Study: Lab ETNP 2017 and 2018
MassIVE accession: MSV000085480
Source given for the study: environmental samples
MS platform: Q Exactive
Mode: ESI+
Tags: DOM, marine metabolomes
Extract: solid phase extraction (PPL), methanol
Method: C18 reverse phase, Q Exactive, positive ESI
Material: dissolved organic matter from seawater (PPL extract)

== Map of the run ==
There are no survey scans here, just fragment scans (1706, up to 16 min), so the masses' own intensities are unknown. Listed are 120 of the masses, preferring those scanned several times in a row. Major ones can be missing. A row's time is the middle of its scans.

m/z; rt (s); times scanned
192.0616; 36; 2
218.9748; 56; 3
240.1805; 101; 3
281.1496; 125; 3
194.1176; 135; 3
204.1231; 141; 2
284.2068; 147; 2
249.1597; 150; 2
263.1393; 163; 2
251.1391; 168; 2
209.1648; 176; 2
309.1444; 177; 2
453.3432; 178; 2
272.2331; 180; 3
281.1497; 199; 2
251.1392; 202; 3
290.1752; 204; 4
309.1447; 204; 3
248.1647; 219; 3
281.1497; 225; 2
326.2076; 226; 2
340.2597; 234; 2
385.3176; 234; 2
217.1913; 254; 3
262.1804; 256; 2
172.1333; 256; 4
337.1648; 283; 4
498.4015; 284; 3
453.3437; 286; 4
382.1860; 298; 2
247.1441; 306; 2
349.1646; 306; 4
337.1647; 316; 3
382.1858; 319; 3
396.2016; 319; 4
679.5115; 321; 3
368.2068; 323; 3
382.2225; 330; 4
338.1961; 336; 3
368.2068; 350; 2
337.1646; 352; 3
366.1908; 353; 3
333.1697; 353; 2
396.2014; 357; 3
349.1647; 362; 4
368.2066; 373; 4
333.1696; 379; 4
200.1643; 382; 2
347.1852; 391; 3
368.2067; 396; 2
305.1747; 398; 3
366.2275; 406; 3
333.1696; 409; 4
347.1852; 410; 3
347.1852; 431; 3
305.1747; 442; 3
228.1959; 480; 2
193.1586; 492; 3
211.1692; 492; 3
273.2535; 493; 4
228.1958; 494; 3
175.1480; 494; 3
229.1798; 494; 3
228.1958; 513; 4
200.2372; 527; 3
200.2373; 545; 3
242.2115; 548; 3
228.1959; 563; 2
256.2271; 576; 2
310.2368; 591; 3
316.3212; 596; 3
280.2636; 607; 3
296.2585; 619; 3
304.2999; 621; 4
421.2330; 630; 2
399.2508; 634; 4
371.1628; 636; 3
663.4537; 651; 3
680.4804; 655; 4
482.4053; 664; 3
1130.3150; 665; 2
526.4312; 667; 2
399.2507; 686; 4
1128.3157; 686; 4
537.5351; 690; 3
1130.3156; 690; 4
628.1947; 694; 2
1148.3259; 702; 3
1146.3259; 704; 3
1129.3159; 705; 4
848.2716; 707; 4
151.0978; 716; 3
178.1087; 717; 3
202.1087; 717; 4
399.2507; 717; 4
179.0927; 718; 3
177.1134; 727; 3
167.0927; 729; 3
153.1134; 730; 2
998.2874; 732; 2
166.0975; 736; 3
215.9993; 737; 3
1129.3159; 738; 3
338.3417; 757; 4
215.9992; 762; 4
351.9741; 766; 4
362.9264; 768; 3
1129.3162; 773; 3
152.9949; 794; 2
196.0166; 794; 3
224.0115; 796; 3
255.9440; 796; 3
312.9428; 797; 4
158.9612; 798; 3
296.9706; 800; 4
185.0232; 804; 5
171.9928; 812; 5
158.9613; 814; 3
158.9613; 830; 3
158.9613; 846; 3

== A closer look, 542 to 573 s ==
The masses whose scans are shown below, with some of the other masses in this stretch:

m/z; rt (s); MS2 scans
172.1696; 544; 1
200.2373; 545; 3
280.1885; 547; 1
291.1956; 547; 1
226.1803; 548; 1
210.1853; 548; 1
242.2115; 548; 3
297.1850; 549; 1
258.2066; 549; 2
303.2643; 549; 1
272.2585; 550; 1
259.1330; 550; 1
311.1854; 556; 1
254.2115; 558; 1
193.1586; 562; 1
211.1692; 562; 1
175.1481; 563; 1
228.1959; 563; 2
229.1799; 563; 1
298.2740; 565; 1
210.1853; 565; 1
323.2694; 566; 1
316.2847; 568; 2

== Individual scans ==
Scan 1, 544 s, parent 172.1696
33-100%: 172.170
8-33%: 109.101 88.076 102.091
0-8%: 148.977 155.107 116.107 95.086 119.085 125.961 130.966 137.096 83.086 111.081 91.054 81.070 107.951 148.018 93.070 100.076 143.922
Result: C10H22NO+; most likely C10H21NO as [M+H]+. No structure assigned. A better scan would help confirm this. Confidence 0.92.
Fragment ions:
  81.070 C6H9+
  83.086 C6H11+ loss of C4H11NO
  88.076 C4H10NO+ loss of C6H12
  95.086 C7H11+
  102.091 C5H12NO+ loss of C5H10
  109.101 C8H13+
  116.107 C6H14NO+ loss of C4H8
  172.170 C10H22NO+ (precursor)
Possible structures for C10H21NO [M+H]+ (probability):
  0.11 Decanamide, CCCCCCCCCC(N)=O
  0.06 N,N-Dimethyloctanamide, CCCCCCCC(=O)N(C)C
  0.83 not listed

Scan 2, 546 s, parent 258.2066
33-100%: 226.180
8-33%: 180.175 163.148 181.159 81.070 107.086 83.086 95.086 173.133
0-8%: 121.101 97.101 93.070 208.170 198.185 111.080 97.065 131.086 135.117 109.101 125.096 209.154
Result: Composition C14H28NO3+; not identified further. Confidence 1.00.
Fragment ions:
  81.070 C6H9+
  83.086 C6H11+
  93.070 C7H9+
  95.086 C7H11+
  97.101 C7H13+
  107.086 C8H11+
  121.101 C9H13+
  163.148 C12H19+
  173.133 C13H17+
  180.175 C12H22N+ loss of C2H6O3
  181.159 C12H21O+ loss of C2H7NO2
  198.185 C12H24NO+ loss of C2H4O2
  208.170 C13H22NO+
  226.180 C13H24NO2+ loss of CH4O

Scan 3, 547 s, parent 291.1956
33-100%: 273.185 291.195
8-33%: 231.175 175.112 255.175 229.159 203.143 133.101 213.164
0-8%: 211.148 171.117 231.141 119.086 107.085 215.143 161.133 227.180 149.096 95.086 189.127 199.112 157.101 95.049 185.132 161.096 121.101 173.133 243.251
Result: C18H27O3+; most likely C18H26O3 as [M+H]+. No structure assigned. Confidence 0.97.
Fragment ions:
  95.086 C7H11+
  107.085 C8H11+
  119.086 C9H11+
  133.101 C10H13+
  149.096 C10H13O+
  161.133 C12H17+
  171.117 C13H15+
  175.112 C12H15O+
  203.143 C14H19O+ loss of C4H8O2
  211.148 C16H19+
  213.164 C16H21+ loss of C2H6O3
  215.143 C15H19O+ loss of C3H8O2
  227.180 C17H23+ loss of CH2O2 + H2O
  229.159 C16H21O+ loss of C2H6O2
  231.175 C16H23O+ loss of C2H4O2
  255.175 C18H23O+ loss of 2 H2O
  273.185 C18H25O2+ loss of H2O
  291.195 C18H27O3+ (precursor)

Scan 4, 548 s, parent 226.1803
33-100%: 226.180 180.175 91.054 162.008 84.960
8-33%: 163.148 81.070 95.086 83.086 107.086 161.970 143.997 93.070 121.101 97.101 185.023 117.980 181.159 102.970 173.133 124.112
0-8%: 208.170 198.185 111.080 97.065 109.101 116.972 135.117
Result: Composition C13H24NO2+; not identified further. Confidence 1.00.
Fragment ions:
  81.070 C6H9+
  83.086 C6H11+
  91.054 C7H7+
  93.070 C7H9+
  95.086 C7H11+
  97.065 C6H9O+
  97.101 C7H13+
  107.086 C8H11+
  109.101 C8H13+
  111.080 C7H11O+
  121.101 C9H13+
  124.112 C8H14N+
  135.117 C10H15+ loss of C3H9NO2
  163.148 C12H19+ loss of CH5NO2
  173.133 C13H17+ loss of 2 H2O + NH3
  180.175 C12H22N+ loss of CH2O2
  181.159 C12H21O+ loss of CH3NO
  198.185 C12H24NO+ loss of CO
  208.170 C13H22NO+ loss of H2O
  226.180 C13H24NO2+ (precursor)
Possible structures (probability):
  0.07 13-amino-13-oxotridecanoic acid, NC(=O)CCCCCCCCCCCC(=O)O as [M+H-H2O]+ (in silico)
  0.04 12-cyanododecanoic acid, N#CCCCCCCCCCCCC(=O)O as [M+H]+
  0.89 not listed

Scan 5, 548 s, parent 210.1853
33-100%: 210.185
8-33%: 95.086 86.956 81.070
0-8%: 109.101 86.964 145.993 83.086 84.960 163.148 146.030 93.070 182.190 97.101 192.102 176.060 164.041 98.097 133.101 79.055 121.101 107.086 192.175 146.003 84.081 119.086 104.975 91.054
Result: Composition C13H24NO+; not identified further. Confidence 1.00.
Fragment ions:
  79.055 C6H7+
  81.070 C6H9+
  83.086 C6H11+
  84.081 C5H10N+
  91.054 C7H7+
  93.070 C7H9+
  95.086 C7H11+
  97.101 C7H13+
  98.097 C6H12N+
  107.086 C8H11+
  109.101 C8H13+
  121.101 C9H13+ loss of C4H11NO
  133.101 C10H13+
  163.148 C12H19+ loss of CH5NO
  182.190 C12H24N+ loss of CO
  192.175 C13H22N+ loss of H2O
  210.185 C13H24NO+ (precursor)

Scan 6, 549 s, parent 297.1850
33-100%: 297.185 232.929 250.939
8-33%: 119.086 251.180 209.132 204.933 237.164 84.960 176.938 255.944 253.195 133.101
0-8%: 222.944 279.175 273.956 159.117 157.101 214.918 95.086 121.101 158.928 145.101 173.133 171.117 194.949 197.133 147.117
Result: Composition C20H25O2+; not identified further.

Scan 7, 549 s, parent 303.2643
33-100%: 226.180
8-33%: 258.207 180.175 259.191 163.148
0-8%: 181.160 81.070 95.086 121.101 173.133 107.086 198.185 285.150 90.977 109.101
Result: [M+NH4]+ of C16H31NO3; a weak lead is Gly-C14:0, CCCCCCCCCCCCCC(=O)NCC(=O)O or something close to it. Confidence 0.53.
Fragment ions:
  163.148 C12H19+
  226.180 C13H24NO2+
  258.207 C14H28NO3+ loss of C2H7N
Possible structures for C16H31NO3 [M+NH4]+ (probability):
  0.09 Gly-C14:0, CCCCCCCCCCCCCC(=O)NCC(=O)O
  0.03 CC(C)NC(=O)CCCCCCCCCCCC(=O)O (in silico)
  0.88 not listed

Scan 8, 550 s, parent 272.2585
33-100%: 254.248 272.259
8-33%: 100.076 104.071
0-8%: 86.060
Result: C16H34NO2+; most likely C16H33NO2 as [M+H]+. No structure assigned. Confidence 0.80.
Fragment ions:
  86.060 C4H8NO+
  100.076 C5H10NO+
  104.071 C4H10NO2+
  254.248 C16H32NO+ loss of H2O
  272.259 C16H34NO2+ (precursor)
Possible structures for C16H33NO2 [M+H]+ (probability):
  0.11 CCCCCCCCCCCCN1CCOC(O)C1 (in silico)
  0.89 not listed

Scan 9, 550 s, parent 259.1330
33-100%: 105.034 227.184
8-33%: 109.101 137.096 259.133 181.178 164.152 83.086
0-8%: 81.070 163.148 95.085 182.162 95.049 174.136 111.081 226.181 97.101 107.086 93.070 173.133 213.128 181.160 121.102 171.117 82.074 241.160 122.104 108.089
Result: C16H19O3+; most likely C16H18O3 as [M+H]+. No structure assigned. Confidence 0.82.
Fragment ions:
  81.070 C6H9+
  83.086 C6H11+
  95.049 C6H7O+
  95.085 C7H11+
  97.101 C7H13+
  105.034 C7H5O+
  109.101 C8H13+
  111.081 C7H11O+
  137.096 C9H13O+
  259.133 C16H19O3+ (precursor)

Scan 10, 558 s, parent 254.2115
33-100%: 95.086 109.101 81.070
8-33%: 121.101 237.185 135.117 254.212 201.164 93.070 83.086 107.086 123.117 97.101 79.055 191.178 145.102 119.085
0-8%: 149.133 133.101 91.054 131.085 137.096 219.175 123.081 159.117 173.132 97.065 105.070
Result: Composition C15H28NO2+; not identified further. Confidence 0.97.
Fragment ions:
  79.055 C6H7+
  81.070 C6H9+
  83.086 C6H11+
  91.054 C7H7+
  93.070 C7H9+
  95.086 C7H11+
  97.101 C7H13+
  107.086 C8H11+
  109.101 C8H13+
  119.085 C9H11+
  121.101 C9H13+
  123.081 C8H11O+
  123.117 C9H15+
  131.085 C10H11+
  133.101 C10H13+
  135.117 C10H15+
  137.096 C9H13O+
  149.133 C11H17+
  159.117 C12H15+
  201.164 C15H21+ loss of 2 H2O + NH3
  219.175 C15H23O+ loss of H2O + NH3
  237.185 C15H25O2+ loss of NH3
  254.212 C15H28NO2+ (precursor)

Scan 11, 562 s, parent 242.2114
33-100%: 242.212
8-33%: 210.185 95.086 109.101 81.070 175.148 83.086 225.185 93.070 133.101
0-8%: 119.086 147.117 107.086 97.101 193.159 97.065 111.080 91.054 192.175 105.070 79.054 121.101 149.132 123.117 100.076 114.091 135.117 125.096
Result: Composition C14H28NO2+; not identified further. Confidence 1.00.
Fragment ions:
  79.054 C6H7+
  81.070 C6H9+
  83.086 C6H11+
  91.054 C7H7+
  93.070 C7H9+
  95.086 C7H11+
  97.065 C6H9O+
  97.101 C7H13+
  100.076 C5H10NO+
  105.070 C8H9+
  107.086 C8H11+
  109.101 C8H13+
  111.080 C7H11O+
  114.091 C6H12NO+
  119.086 C9H11+
  121.101 C9H13+
  123.117 C9H15+
  125.096 C8H13O+
  133.101 C10H13+
  147.117 C11H15+
  149.132 C11H17+
  175.148 C13H19+
  192.175 C13H22N+
  193.159 C13H21O+
  210.185 C13H24NO+ loss of CH4O
  225.185 C14H25O2+ loss of NH3
  242.212 C14H28NO2+ (precursor)

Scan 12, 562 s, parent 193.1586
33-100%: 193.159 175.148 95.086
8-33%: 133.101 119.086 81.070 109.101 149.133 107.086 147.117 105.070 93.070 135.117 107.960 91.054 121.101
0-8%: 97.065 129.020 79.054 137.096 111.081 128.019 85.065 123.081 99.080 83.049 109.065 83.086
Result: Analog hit: FA 14:1 | [M+H-H2O]+ | delta -16.0313 | -CH4. That gives C13H21O+. Treat the relationship as a lead only.
Fragment ions:
  79.054 C6H7+
  81.070 C6H9+
  83.049 C5H7O+
  83.086 C6H11+
  85.065 C5H9O+
  91.054 C7H7+
  93.070 C7H9+
  95.086 C7H11+ loss of C6H10O
  97.065 C6H9O+ loss of C7H12
  99.080 C6H11O+ loss of C7H10
  105.070 C8H9+ loss of C5H12O
  107.086 C8H11+ loss of C5H10O
  109.065 C7H9O+ loss of C6H12
  109.101 C8H13+ loss of C5H8O
  111.081 C7H11O+ loss of C6H10
  119.086 C9H11+ loss of C4H10O
  121.101 C9H13+ loss of C4H8O
  123.081 C8H11O+ loss of C5H10
  133.101 C10H13+ loss of C3H8O
  135.117 C10H15+ loss of C3H6O
  137.096 C9H13O+ loss of C4H8
  147.117 C11H15+ loss of C2H6O
  149.133 C11H17+ loss of C2H4O
  175.148 C13H19+ loss of H2O
  193.159 C13H21O+ (precursor)

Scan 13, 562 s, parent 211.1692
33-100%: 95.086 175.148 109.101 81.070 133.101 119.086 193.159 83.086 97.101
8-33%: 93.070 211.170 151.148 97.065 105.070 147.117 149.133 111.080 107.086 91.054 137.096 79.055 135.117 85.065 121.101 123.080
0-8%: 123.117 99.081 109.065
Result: Level 3: related to the [M+H-H2O]+ ion of 3-hydroxylauric acid, CCCCCCCCCC(O)CC(=O)O, with +C (+12.0000 Da). That gives C13H23O2+. The link is tentative.
Fragment ions:
  79.055 C6H7+
  81.070 C6H9+
  83.086 C6H11+
  85.065 C5H9O+
  91.054 C7H7+
  93.070 C7H9+
  95.086 C7H11+
  97.065 C6H9O+
  97.101 C7H13+
  99.081 C6H11O+
  105.070 C8H9+
  107.086 C8H11+
  109.065 C7H9O+
  109.101 C8H13+
  111.080 C7H11O+
  121.101 C9H13+ loss of C4H10O2
  123.080 C8H11O+ loss of C5H12O
  123.117 C9H15+ loss of C4H8O2
  133.101 C10H13+
  135.117 C10H15+ loss of C3H8O2
  137.096 C9H13O+ loss of C4H10O
  147.117 C11H15+
  149.133 C11H17+ loss of C2H6O2
  151.148 C11H19+ loss of C2H4O2
  175.148 C13H19+ loss of 2 H2O
  193.159 C13H21O+ loss of H2O
  211.170 C13H23O2+ (precursor)

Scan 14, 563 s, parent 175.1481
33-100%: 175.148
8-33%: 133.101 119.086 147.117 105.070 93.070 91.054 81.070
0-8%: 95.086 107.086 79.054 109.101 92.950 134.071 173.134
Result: Composition C13H19+; not identified further. Confidence 1.00.
Fragment ions:
  79.054 C6H7+ loss of C7H12
  81.070 C6H9+ loss of C7H10
  91.054 C7H7+ loss of C6H12
  93.070 C7H9+ loss of C6H10
  95.086 C7H11+ loss of C6H8
  105.070 C8H9+ loss of C5H10
  107.086 C8H11+ loss of C5H8
  109.101 C8H13+ loss of C5H6
  119.086 C9H11+ loss of C4H8
  133.101 C10H13+ loss of C3H6
  147.117 C11H15+ loss of C2H4
  175.148 C13H19+ (precursor)

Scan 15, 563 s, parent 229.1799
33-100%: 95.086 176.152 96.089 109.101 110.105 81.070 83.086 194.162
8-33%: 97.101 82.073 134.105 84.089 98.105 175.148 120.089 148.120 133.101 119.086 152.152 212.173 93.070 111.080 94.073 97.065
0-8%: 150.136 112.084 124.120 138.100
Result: C13H25O3+; most likely C13H24O3 as [M+H]+. No structure assigned. Much of the strong signal is not assigned to this ion.

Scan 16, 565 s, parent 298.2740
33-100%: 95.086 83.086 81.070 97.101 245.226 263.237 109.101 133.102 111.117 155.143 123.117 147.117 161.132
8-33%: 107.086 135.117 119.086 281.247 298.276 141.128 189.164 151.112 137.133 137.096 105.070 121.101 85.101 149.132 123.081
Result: Composition C18H36NO2+; not identified further. Confidence 1.00.
Fragment ions:
  81.070 C6H9+
  83.086 C6H11+
  85.101 C6H13+
  95.086 C7H11+
  97.101 C7H13+
  105.070 C8H9+
  107.086 C8H11+
  109.101 C8H13+
  111.117 C8H15+
  119.086 C9H11+
  121.101 C9H13+
  123.081 C8H11O+
  123.117 C9H15+
  133.102 C10H13+
  135.117 C10H15+
  137.096 C9H13O+
  137.133 C10H17+
  141.128 C9H17O+
  147.117 C11H15+
  149.132 C11H17+
  151.112 C10H15O+
  155.143 C10H19O+
  161.132 C12H17+
  245.226 C18H29+ loss of 2 H2O + NH3
  263.237 C18H31O+ loss of H2O + NH3
  281.247 C18H33O2+ loss of NH3
  298.276 C18H36NO2+ (precursor)

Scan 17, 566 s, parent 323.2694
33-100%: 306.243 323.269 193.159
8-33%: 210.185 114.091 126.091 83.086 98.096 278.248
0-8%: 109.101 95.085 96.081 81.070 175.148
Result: Composition C19H35N2O2+; not identified further. Confidence 0.96.
Fragment ions:
  81.070 C6H9+
  83.086 C6H11+
  95.085 C7H11+
  96.081 C6H10N+
  98.096 C6H12N+
  109.101 C8H13+
  114.091 C6H12NO+
  126.091 C7H12NO+
  193.159 C13H21O+
  210.185 C13H24NO+
  278.248 C18H32NO+ loss of CH3NO
  306.243 C19H32NO2+ loss of NH3
  323.269 C19H35N2O2+ (precursor)

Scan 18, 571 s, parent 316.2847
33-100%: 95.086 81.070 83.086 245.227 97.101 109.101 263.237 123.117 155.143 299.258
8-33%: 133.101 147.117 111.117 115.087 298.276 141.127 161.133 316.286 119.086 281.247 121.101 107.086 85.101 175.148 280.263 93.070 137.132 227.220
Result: Composition C18H38NO3+; not identified further. Confidence 1.00.
Fragment ions:
  81.070 C6H9+
  83.086 C6H11+
  85.101 C6H13+
  93.070 C7H9+
  95.086 C7H11+
  97.101 C7H13+
  107.086 C8H11+
  109.101 C8H13+
  111.117 C8H15+
  119.086 C9H11+
  121.101 C9H13+
  123.117 C9H15+
  133.101 C10H13+
  137.132 C10H17+
  141.127 C9H17O+
  147.117 C11H15+
  155.143 C10H19O+
  161.133 C12H17+
  245.227 C18H29+
  263.237 C18H31O+ loss of 2 H2O + NH3
  280.263 C18H34NO+ loss of 2 H2O
  281.247 C18H33O2+ loss of H2O + NH3
  299.258 C18H35O3+ loss of NH3
  316.286 C18H38NO3+ (precursor)

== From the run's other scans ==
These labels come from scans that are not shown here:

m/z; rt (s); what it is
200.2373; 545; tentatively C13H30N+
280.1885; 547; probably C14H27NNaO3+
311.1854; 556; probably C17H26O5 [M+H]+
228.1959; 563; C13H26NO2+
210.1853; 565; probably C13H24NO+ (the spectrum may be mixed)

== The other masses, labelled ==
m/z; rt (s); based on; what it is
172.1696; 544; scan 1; probably C10H21NO [M+H]+
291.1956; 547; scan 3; probably C18H26O3 [M+H]+
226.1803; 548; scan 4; C13H24NO2+
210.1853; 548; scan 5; C13H24NO+
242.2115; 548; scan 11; C14H28NO2+
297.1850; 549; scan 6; probably C20H25O2+
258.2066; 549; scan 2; C14H28NO3+
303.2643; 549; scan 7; tentatively Gly-C14:0 or an isomer, C16H31NO3 [M+NH4]+
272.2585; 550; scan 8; probably C16H33NO2 [M+H]+
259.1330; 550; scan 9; probably C16H18O3 [M+H]+
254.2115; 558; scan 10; C15H28NO2+
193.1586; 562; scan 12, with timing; probably [M+H-2H2O]+ of the molecule that gives 229.1799 (C13H24O3)
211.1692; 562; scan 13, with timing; probably [M+H-H2O]+ of the molecule that gives 229.1799 (C13H24O3)
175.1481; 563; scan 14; C13H19+
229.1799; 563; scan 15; probably C13H24O3 [M+H]+ (the spectrum may be mixed)
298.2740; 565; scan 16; C18H36NO2+
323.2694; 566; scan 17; C19H35N2O2+
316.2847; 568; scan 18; C18H38NO3+

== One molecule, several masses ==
- At 563 s, 3 masses probably come from one molecule, C13H24O3: 229.1799 [M+H]+, 211.1692 [M+H-H2O]+ and 193.1586 [M+H-2H2O]+.